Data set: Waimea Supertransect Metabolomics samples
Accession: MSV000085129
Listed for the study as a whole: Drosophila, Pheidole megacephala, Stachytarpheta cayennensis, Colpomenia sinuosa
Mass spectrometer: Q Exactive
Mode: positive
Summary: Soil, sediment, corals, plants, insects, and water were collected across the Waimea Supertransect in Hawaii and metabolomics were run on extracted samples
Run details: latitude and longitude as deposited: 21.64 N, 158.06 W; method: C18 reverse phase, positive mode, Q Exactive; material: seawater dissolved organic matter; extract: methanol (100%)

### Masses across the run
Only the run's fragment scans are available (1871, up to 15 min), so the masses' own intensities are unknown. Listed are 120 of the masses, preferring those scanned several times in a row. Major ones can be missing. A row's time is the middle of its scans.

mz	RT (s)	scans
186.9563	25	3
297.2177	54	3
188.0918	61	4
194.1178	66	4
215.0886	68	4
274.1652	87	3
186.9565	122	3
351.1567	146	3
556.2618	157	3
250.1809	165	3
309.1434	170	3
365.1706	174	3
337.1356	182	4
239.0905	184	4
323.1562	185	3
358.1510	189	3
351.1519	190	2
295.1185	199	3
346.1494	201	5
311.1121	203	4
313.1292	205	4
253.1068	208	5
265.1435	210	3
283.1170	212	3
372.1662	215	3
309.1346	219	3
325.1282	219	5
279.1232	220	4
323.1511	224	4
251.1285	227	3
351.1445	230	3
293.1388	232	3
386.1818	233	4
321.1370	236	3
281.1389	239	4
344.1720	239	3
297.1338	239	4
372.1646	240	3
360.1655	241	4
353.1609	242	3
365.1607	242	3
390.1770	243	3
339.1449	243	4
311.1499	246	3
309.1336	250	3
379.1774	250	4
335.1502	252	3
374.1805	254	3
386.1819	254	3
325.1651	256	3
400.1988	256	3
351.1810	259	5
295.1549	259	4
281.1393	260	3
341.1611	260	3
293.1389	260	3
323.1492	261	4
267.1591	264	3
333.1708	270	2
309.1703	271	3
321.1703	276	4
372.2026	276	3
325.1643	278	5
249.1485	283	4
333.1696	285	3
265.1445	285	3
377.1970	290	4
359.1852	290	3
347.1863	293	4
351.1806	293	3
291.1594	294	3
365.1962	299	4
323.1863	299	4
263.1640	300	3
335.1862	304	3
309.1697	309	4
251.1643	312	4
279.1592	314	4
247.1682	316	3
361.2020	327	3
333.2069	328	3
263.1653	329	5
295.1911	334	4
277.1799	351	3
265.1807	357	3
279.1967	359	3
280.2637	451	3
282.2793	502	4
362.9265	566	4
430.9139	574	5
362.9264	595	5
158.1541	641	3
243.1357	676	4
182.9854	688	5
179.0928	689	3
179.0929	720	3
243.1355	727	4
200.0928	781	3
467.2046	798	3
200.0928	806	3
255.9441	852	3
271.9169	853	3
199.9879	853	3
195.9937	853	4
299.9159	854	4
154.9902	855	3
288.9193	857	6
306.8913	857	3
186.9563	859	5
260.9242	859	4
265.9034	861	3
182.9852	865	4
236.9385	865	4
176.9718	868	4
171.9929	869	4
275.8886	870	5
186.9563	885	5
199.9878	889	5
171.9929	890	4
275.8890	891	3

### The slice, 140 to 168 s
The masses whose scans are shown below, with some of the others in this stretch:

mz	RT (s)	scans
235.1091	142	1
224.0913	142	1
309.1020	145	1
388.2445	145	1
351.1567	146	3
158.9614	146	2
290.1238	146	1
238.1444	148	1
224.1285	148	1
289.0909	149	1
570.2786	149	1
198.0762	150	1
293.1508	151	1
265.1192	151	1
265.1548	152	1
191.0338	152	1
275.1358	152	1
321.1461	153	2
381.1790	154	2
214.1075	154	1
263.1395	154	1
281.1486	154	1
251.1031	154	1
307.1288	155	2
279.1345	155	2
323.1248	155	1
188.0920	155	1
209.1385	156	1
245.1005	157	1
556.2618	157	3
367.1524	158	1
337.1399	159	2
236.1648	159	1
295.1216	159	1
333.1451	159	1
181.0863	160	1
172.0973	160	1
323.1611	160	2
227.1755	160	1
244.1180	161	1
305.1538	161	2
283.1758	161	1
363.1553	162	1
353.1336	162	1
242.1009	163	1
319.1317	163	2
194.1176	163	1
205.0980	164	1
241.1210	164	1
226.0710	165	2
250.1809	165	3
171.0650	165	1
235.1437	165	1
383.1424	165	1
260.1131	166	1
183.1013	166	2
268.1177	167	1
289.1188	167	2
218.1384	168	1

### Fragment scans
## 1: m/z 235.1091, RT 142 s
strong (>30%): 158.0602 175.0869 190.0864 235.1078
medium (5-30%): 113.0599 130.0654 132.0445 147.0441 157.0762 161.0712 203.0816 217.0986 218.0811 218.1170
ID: C12H15N2O3+; most likely C12H14N2O3 as [M+H]+. No structure assigned. Confidence 0.89.
Possible structures for C12H14N2O3 [M+H]+ (probability):
  0.15 COC(=O)C(N)CC1C(=O)Nc2ccccc21 (in silico)
  0.05 COC(=O)CC1c2ccccc2NC(=O)C1N
  0.05 COC(=O)C1CC2c3ccccc3NOC2N1
  0.05 COC(=O)C1CC2(O)c3ccccc3NC2N1
  0.70 something else
Peaks:
  m/z 113.0599 C6H9O2+
  m/z 130.0654 C9H8N+
  m/z 132.0445 C8H6NO+
  m/z 147.0441 C9H7O2+ (loss of C3H8N2O)
  m/z 157.0762 C10H9N2+ (loss of C2H6O3)
  m/z 158.0602 C10H8NO+ (loss of C2H7NO2)
  m/z 161.0712 C9H9N2O+ (loss of C3H6O2)
  m/z 175.0869 C10H11N2O+ (loss of C2H4O2)
  m/z 190.0864 C11H12NO2+ (loss of CH3NO)
  m/z 203.0816 C11H11N2O2+ (loss of CH4O)
  m/z 217.0986 C12H13N2O2+ (loss of H2O)
  m/z 218.0811 C12H12NO3+ (loss of NH3)
  m/z 235.1078 C12H15N2O3+ (precursor)

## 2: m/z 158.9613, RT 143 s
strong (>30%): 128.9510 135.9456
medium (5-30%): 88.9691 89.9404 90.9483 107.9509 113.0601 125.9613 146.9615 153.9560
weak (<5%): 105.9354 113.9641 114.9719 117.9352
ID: Reads as salt cluster ion. Confidence 0.80.

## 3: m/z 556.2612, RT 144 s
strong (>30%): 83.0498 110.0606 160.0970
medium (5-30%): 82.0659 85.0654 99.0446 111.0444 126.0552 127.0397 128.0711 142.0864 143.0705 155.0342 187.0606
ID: Formula candidates: C23H42NO14+ 0.75. Assuming C23H42NO14+: assigned ions: 187.0606 C8H11O5+, 160.0970 C7H14NO3+, 155.0342 C7H7O4+, 143.0705 C7H11O3+, 127.0397 C6H7O3+, 111.0444 C6H7O2+, 99.0446 C5H7O2+, 85.0654 C5H9O+, 83.0498 C5H7O+. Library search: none.

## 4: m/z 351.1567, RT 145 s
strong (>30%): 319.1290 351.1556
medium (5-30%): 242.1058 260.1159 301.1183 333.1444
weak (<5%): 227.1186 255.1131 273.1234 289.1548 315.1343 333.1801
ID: C17H23N2O6+; most likely C17H22N2O6 as [M+H]+. No structure assigned. Confidence 0.86.
Peaks:
  m/z 301.1183 C16H17N2O4+
  m/z 319.1290 C16H19N2O5+ (loss of CH4O)
  m/z 333.1444 C17H21N2O5+ (loss of H2O)
  m/z 351.1556 C17H23N2O6+ (precursor)

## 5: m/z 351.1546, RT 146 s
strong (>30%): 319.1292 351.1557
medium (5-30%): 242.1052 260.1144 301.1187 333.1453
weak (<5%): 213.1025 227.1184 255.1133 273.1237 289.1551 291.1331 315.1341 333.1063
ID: C17H23N2O6+; most likely C17H22N2O6 as [M+H]+. No structure assigned. Confidence 0.87.
Peaks:
  m/z 260.1144 C11H18NO6+ (loss of C6H5N)
  m/z 273.1237 C15H17N2O3+ (loss of C2H6O3)
  m/z 301.1187 C16H17N2O4+
  m/z 319.1292 C16H19N2O5+ (loss of CH4O)
  m/z 333.1453 C17H21N2O5+ (loss of H2O)
  m/z 351.1557 C17H23N2O6+ (precursor)

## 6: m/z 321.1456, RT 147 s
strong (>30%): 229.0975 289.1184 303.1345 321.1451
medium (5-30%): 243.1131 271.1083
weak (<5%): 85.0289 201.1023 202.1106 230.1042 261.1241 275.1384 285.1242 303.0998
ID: Composition C16H21N2O5+; not identified further. Confidence 1.00.
Peaks:
  m/z 85.0289 C4H5O2+
  m/z 201.1023 C12H13N2O+
  m/z 229.0975 C13H13N2O2+ (loss of C3H8O3)
  m/z 230.1042 C10H16NO5+ (loss of C6H5N)
  m/z 243.1131 C14H15N2O2+ (loss of C2H6O3)
  m/z 261.1241 C14H17N2O3+ (loss of C2H4O2)
  m/z 271.1083 C15H15N2O3+
  m/z 285.1242 C16H17N2O3+ (loss of 2 H2O)
  m/z 289.1184 C15H17N2O4+ (loss of CH4O)
  m/z 303.1345 C16H19N2O4+ (loss of H2O)
  m/z 321.1451 C16H21N2O5+ (precursor)

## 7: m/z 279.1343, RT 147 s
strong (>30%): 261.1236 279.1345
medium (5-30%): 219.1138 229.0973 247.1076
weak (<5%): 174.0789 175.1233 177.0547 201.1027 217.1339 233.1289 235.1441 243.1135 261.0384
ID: C14H19N2O4+; most likely C14H18N2O4 as [M+H]+. No structure assigned. Confidence 0.84.
Peaks:
  m/z 175.1233 C11H15N2+
  m/z 177.0547 C10H9O3+
  m/z 201.1027 C12H13N2O+ (loss of C2H6O3)
  m/z 217.1339 C13H17N2O+ (loss of CH2O3)
  m/z 219.1138 C12H15N2O2+ (loss of C2H4O2)
  m/z 229.0973 C13H13N2O2+
  m/z 233.1289 C13H17N2O2+ (loss of CH2O2)
  m/z 235.1441 C13H19N2O2+ (loss of CO2)
  m/z 243.1135 C14H15N2O2+ (loss of 2 H2O)
  m/z 247.1076 C13H15N2O3+ (loss of CH4O)
  m/z 261.1236 C14H17N2O3+ (loss of H2O)
  m/z 279.1345 C14H19N2O4+ (precursor)

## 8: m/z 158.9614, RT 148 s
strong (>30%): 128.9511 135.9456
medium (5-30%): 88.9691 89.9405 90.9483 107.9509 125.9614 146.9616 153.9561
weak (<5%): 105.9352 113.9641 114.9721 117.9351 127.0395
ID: Reads as salt cluster ion. Confidence 0.80.

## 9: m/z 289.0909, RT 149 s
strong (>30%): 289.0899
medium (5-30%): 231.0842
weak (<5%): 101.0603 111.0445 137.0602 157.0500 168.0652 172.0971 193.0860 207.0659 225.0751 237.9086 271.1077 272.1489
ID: Low-mass fragments fit 101.0603 C5H9O2+. Formula: undetermined. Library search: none.

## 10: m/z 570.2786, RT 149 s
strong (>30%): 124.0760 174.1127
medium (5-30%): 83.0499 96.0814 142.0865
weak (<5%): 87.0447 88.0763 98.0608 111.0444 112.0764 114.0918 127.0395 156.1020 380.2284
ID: Low-mass fragments fit 96.0814 C6H10N+, 83.0499 C5H7O+. Formula candidates: C24H44NO14+ 0.17. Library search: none.

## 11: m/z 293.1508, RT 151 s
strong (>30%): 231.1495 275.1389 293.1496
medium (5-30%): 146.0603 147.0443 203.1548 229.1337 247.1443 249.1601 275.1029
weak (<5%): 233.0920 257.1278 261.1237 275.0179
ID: C15H21N2O4+; most likely C15H20N2O4 as [M+H]+. No structure assigned. Confidence 0.94.
Peaks:
  m/z 146.0603 C9H8NO+
  m/z 147.0443 C9H7O2+
  m/z 203.1548 C13H19N2+ (loss of C2H2O4)
  m/z 229.1337 C14H17N2O+ (loss of CH2O2 + H2O)
  m/z 231.1495 C14H19N2O+ (loss of CH2O3)
  m/z 233.0920 C12H13N2O3+ (loss of C3H8O)
  m/z 247.1443 C14H19N2O2+ (loss of CH2O2)
  m/z 249.1601 C14H21N2O2+ (loss of CO2)
  m/z 261.1237 C14H17N2O3+ (loss of CH4O)
  m/z 275.1389 C15H19N2O3+ (loss of H2O)
  m/z 293.1496 C15H21N2O4+ (precursor)

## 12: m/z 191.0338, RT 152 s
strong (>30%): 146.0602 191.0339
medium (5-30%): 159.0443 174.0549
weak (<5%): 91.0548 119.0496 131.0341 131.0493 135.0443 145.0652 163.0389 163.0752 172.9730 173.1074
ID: Tentative composition C10H7O4+.

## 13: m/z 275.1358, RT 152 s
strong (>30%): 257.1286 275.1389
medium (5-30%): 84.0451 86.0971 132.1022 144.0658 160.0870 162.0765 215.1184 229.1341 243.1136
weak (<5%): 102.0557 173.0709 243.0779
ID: Low-mass fragments fit 144.0658 C6H10NO3+, 102.0557 C4H8NO2+, 86.0971 C5H12N+, 84.0451 C4H6NO+. Commonly read as 86.0971 (leucine or isoleucine immonium), though other structures fit. Formula: undetermined. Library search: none.

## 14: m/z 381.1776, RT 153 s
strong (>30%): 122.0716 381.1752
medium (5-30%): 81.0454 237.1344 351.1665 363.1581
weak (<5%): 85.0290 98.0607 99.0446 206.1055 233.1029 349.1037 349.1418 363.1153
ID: Low-mass fragments fit 122.0716 C6H8N3+, 81.0454 C4H5N2+. Formula: undetermined. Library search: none.

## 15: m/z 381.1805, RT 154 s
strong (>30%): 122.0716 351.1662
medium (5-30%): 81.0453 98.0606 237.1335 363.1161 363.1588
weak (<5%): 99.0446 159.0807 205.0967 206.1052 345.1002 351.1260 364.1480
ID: Low-mass fragments fit 122.0716 C6H8N3+, 98.0606 C5H8NO+, 81.0453 C4H5N2+. Formula: undetermined. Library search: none.

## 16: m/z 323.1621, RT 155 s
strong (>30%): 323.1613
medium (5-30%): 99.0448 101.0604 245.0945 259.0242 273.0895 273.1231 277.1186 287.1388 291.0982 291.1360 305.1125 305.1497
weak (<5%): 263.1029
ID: C16H23N2O5+; most likely C16H22N2O5 as [M+H]+. No structure assigned. This scan alone may not settle the call. Confidence 0.75.
Peaks:
  m/z 99.0448 C5H7O2+
  m/z 101.0604 C5H9O2+
  m/z 263.1029 C13H15N2O4+ (loss of C3H8O)
  m/z 273.1231 C15H17N2O3+
  m/z 277.1186 C14H17N2O4+ (loss of C2H6O)
  m/z 287.1388 C16H19N2O3+ (loss of 2 H2O)
  m/z 291.1360 C15H19N2O4+ (loss of CH4O)
  m/z 305.1497 C16H21N2O4+ (loss of H2O)
  m/z 323.1613 C16H23N2O5+ (precursor)

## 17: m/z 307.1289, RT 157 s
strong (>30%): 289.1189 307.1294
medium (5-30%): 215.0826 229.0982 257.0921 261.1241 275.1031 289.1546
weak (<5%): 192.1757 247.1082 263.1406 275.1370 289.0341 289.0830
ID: C15H19N2O5+; most likely C15H18N2O5 as [M+H]+. No structure assigned. Confidence 0.82.
Peaks:
  m/z 215.0826 C12H11N2O2+ (loss of C3H8O3)
  m/z 229.0982 C13H13N2O2+ (loss of C2H6O3)
  m/z 247.1082 C13H15N2O3+ (loss of C2H4O2)
  m/z 257.0921 C14H13N2O3+
  m/z 261.1241 C14H17N2O3+ (loss of CH2O2)
  m/z 263.1406 C14H19N2O3+ (loss of CO2)
  m/z 275.1031 C14H15N2O4+ (loss of CH4O)
  m/z 289.1189 C15H17N2O4+ (loss of H2O)
  m/z 307.1294 C15H19N2O5+ (precursor)

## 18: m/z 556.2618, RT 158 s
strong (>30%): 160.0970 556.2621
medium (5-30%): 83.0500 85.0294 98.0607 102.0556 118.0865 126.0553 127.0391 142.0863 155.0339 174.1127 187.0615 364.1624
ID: C23H42NO14+; most likely C23H41NO14 as [M+H]+. No structure assigned. Confidence 0.90. Likely class: Organooxygen compounds.
Peaks:
  m/z 83.0500 C5H7O+
  m/z 85.0294 C4H5O2+
  m/z 98.0607 C5H8NO+
  m/z 102.0556 C4H8NO2+
  m/z 118.0865 C5H12NO2+
  m/z 126.0553 C6H8NO2+
  m/z 127.0391 C6H7O3+
  m/z 142.0863 C7H12NO2+
  m/z 155.0339 C7H7O4+
  m/z 160.0970 C7H14NO3+
  m/z 174.1127 C8H16NO3+
  m/z 187.0615 C8H11O5+
  m/z 364.1624 C15H26NO9+
  m/z 556.2621 C23H42NO14+ (precursor)

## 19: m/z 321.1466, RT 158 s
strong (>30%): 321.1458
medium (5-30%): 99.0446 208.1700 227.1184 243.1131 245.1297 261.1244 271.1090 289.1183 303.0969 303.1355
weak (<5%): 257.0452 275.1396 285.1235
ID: Composition C16H21N2O5+; not identified further. Confidence 0.97.
Possible structures for C16H22N2O6 [M+H-H2O]+ (probability):
  0.18 Pyriferine b, C=C1CCC(OC)C(=O)C1=C(O)C1(C)NC(=O)CCC(N)C(=O)O1
  0.82 something else
Peaks:
  m/z 99.0446 C5H7O2+
  m/z 227.1184 C14H15N2O+ (loss of C2H6O4)
  m/z 243.1131 C14H15N2O2+ (loss of C2H6O3)
  m/z 245.1297 C14H17N2O2+ (loss of C2H4O3)
  m/z 261.1244 C14H17N2O3+ (loss of C2H4O2)
  m/z 271.1090 C15H15N2O3+
  m/z 275.1396 C15H19N2O3+ (loss of CH2O2)
  m/z 285.1235 C16H17N2O3+ (loss of 2 H2O)
  m/z 289.1183 C15H17N2O4+ (loss of CH4O)
  m/z 303.1355 C16H19N2O4+ (loss of H2O)
  m/z 321.1458 C16H21N2O5+ (precursor)

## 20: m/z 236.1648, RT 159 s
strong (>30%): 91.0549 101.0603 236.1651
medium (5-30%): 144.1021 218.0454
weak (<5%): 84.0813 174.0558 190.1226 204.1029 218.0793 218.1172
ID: Composition C14H22NO2+; not identified further. Confidence 0.99.
Possible structures (probability):
  0.24 benzyl-(4-methoxy-4-oxobutyl)-dimethylazanium, COC(=O)CCC[N+](C)(C)Cc1ccccc1 as [M]+
  0.05 5-(1-phenylpropan-2-ylamino)pentanoic acid, CC(Cc1ccccc1)NCCCCC(=O)O as [M+H]+
  0.71 something else
Peaks:
  m/z 91.0549 C7H7+
  m/z 101.0603 C5H9O2+
  m/z 144.1021 C7H14NO2+ (loss of C7H8)
  m/z 236.1651 C14H22NO2+ (precursor)

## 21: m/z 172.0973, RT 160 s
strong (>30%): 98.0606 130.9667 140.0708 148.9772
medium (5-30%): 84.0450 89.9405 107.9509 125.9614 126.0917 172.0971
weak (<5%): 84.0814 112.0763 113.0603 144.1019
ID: Tentative composition C8H14NO3+. Confidence 0.71.
Peaks:
  m/z 84.0450 C4H6NO+ (loss of C4H8O2)
  m/z 98.0606 C5H8NO+ (loss of C3H6O2)
  m/z 126.0917 C7H12NO+ (loss of CH2O2)
  m/z 140.0708 C7H10NO2+ (loss of CH4O)
  m/z 172.0971 C8H14NO3+ (precursor)

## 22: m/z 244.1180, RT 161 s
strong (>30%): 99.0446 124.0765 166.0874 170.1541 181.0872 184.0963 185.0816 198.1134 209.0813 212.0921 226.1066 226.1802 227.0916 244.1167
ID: C11H18NO5+; most likely C11H17NO5 as [M+H]+. No structure assigned. Confidence 0.89.
Possible structures for C11H17NO5 [M+H]+ (probability):
  0.13 CC(C)C(NC(=O)CC=CCC(=O)O)C(=O)O (in silico)
  0.03 O=C(O)CCCCC(=O)N1CCCC1C(=O)O (in silico)
  0.84 something else
Peaks:
  m/z 99.0446 C5H7O2+
  m/z 124.0765 C7H10NO+
  m/z 166.0874 C9H12NO2+ (loss of C2H6O3)
  m/z 181.0872 C10H13O3+ (loss of CH5NO2)
  m/z 185.0816 C9H13O4+ (loss of C2H5NO)
  m/z 198.1134 C10H16NO3+ (loss of CH2O2)
  m/z 209.0813 C11H13O4+ (loss of H2O + NH3)
  m/z 212.0921 C10H14NO4+ (loss of CH4O)
  m/z 227.0916 C11H15O5+ (loss of NH3)
  m/z 244.1167 C11H18NO5+ (precursor)

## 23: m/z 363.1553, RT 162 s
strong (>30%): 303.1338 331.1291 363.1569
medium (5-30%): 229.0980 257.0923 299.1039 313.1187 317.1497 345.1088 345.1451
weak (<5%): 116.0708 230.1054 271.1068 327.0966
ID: C18H23N2O6+; most likely C18H22N2O6 as [M+H]+. No structure assigned. Confidence 0.94.
Peaks:
  m/z 116.0708 C5H10NO2+
  m/z 229.0980 C13H13N2O2+
  m/z 257.0923 C14H13N2O3+
  m/z 299.1039 C16H15N2O4+
  m/z 303.1338 C16H19N2O4+ (loss of C2H4O2)
  m/z 313.1187 C17H17N2O4+
  m/z 317.1497 C17H21N2O4+ (loss of CH2O2)
  m/z 331.1291 C17H19N2O5+ (loss of CH4O)
  m/z 345.1451 C18H21N2O5+ (loss of H2O)
  m/z 363.1569 C18H23N2O6+ (precursor)

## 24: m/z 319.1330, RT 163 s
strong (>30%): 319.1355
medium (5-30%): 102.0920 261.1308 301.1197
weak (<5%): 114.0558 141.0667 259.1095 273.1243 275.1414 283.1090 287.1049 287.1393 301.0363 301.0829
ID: Low-mass fragments fit 114.0558 C5H8NO2+, 102.0920 C5H12NO+. Formula: undetermined. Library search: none.

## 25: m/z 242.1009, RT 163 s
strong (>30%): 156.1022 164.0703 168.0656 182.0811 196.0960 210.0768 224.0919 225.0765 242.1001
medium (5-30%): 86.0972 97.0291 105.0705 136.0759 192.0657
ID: Neutral losses: H2O to 224.0919, CH2O2 to 196.0960, C2H4O2 to 182.0811, C3H2O3 to 156.1022. Low-mass fragments fit 105.0705 C8H9+, 86.0972 C5H12N+. Commonly read as 86.0972 (leucine or isoleucine immonium), though other structures fit. Formula: undetermined. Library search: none.

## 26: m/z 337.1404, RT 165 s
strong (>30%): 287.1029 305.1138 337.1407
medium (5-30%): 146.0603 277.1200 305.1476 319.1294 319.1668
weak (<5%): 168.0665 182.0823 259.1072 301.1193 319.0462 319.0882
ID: C16H21N2O6+; most likely C16H20N2O6 as [M+H]+. No structure assigned. Confidence 0.80.
Peaks:
  m/z 146.0603 C9H8NO+
  m/z 168.0665 C8H10NO3+
  m/z 182.0823 C9H12NO3+
  m/z 277.1200 C14H17N2O4+ (loss of C2H4O2)
  m/z 287.1029 C15H15N2O4+
  m/z 301.1193 C16H17N2O4+ (loss of 2 H2O)
  m/z 305.1138 C15H17N2O5+ (loss of CH4O)
  m/z 319.1294 C16H19N2O5+ (loss of H2O)
  m/z 337.1407 C16H21N2O6+ (precursor)

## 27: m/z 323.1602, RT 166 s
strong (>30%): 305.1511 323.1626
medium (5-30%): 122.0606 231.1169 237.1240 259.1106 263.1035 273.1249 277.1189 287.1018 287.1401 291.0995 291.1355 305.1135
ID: Tentative composition C16H23N2O5+. Confidence 0.59.
Peaks:
  m/z 122.0606 C7H8NO+
  m/z 237.1240 C12H17N2O3+ (loss of C4H6O2)
  m/z 263.1035 C13H15N2O4+ (loss of C3H8O)
  m/z 273.1249 C15H17N2O3+
  m/z 277.1189 C14H17N2O4+ (loss of C2H6O)
  m/z 287.1401 C16H19N2O3+ (loss of 2 H2O)
  m/z 291.1355 C15H19N2O4+ (loss of CH4O)
  m/z 305.1511 C16H21N2O4+ (loss of H2O)
  m/z 323.1626 C16H23N2O5+ (precursor)

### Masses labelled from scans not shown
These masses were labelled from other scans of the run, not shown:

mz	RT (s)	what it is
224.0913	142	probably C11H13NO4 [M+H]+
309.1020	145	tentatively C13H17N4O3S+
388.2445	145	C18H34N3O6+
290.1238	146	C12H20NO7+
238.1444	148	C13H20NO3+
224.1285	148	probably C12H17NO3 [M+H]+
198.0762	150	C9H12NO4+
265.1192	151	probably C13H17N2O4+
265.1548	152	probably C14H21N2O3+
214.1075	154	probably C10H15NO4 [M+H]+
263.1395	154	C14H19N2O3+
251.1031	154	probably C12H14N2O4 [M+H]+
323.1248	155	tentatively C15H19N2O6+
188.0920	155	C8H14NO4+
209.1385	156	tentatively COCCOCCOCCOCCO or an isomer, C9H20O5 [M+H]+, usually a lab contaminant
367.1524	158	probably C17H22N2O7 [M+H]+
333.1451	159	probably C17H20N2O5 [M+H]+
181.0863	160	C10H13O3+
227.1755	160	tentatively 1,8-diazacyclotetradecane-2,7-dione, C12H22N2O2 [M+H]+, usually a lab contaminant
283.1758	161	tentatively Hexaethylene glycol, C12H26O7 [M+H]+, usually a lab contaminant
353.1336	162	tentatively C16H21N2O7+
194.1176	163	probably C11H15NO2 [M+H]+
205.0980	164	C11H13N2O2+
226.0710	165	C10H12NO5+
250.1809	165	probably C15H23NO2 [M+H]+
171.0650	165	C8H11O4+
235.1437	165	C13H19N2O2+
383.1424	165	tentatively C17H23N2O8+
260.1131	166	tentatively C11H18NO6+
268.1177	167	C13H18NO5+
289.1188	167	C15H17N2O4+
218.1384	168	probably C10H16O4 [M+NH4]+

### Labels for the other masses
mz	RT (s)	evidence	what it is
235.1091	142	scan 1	probably C12H14N2O3 [M+H]+
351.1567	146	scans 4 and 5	probably C17H22N2O6 [M+H]+
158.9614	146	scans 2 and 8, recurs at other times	probably a salt cluster ion (perhaps background, or a peak's tail)
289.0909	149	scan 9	unknown
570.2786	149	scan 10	unknown
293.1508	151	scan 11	probably C15H20N2O4 [M+H]+
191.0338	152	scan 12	tentatively C10H7O4+
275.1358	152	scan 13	unknown
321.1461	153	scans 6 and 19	C16H21N2O5+
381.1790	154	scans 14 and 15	unknown
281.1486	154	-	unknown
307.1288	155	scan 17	probably C15H18N2O5 [M+H]+
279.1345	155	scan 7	probably C14H18N2O4 [M+H]+
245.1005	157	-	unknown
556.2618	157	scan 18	probably C23H41NO14 [M+H]+
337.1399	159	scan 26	probably C16H20N2O6 [M+H]+
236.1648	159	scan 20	C14H22NO2+
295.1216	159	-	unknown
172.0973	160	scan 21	tentatively C8H14NO3+
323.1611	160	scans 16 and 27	probably C16H22N2O5 [M+H]+
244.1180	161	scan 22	probably C11H17NO5 [M+H]+
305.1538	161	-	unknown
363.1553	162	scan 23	probably C18H22N2O6 [M+H]+
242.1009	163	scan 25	unknown
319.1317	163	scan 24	unknown
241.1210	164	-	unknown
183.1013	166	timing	probably [M+H-H2O]+ of the molecule that gives 218.1384 (C10H16O4)

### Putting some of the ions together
- At 168 s, 2 masses probably come from one molecule, C10H16O4: 218.1384 [M+NH4]+ and 183.1013 [M+H-H2O]+.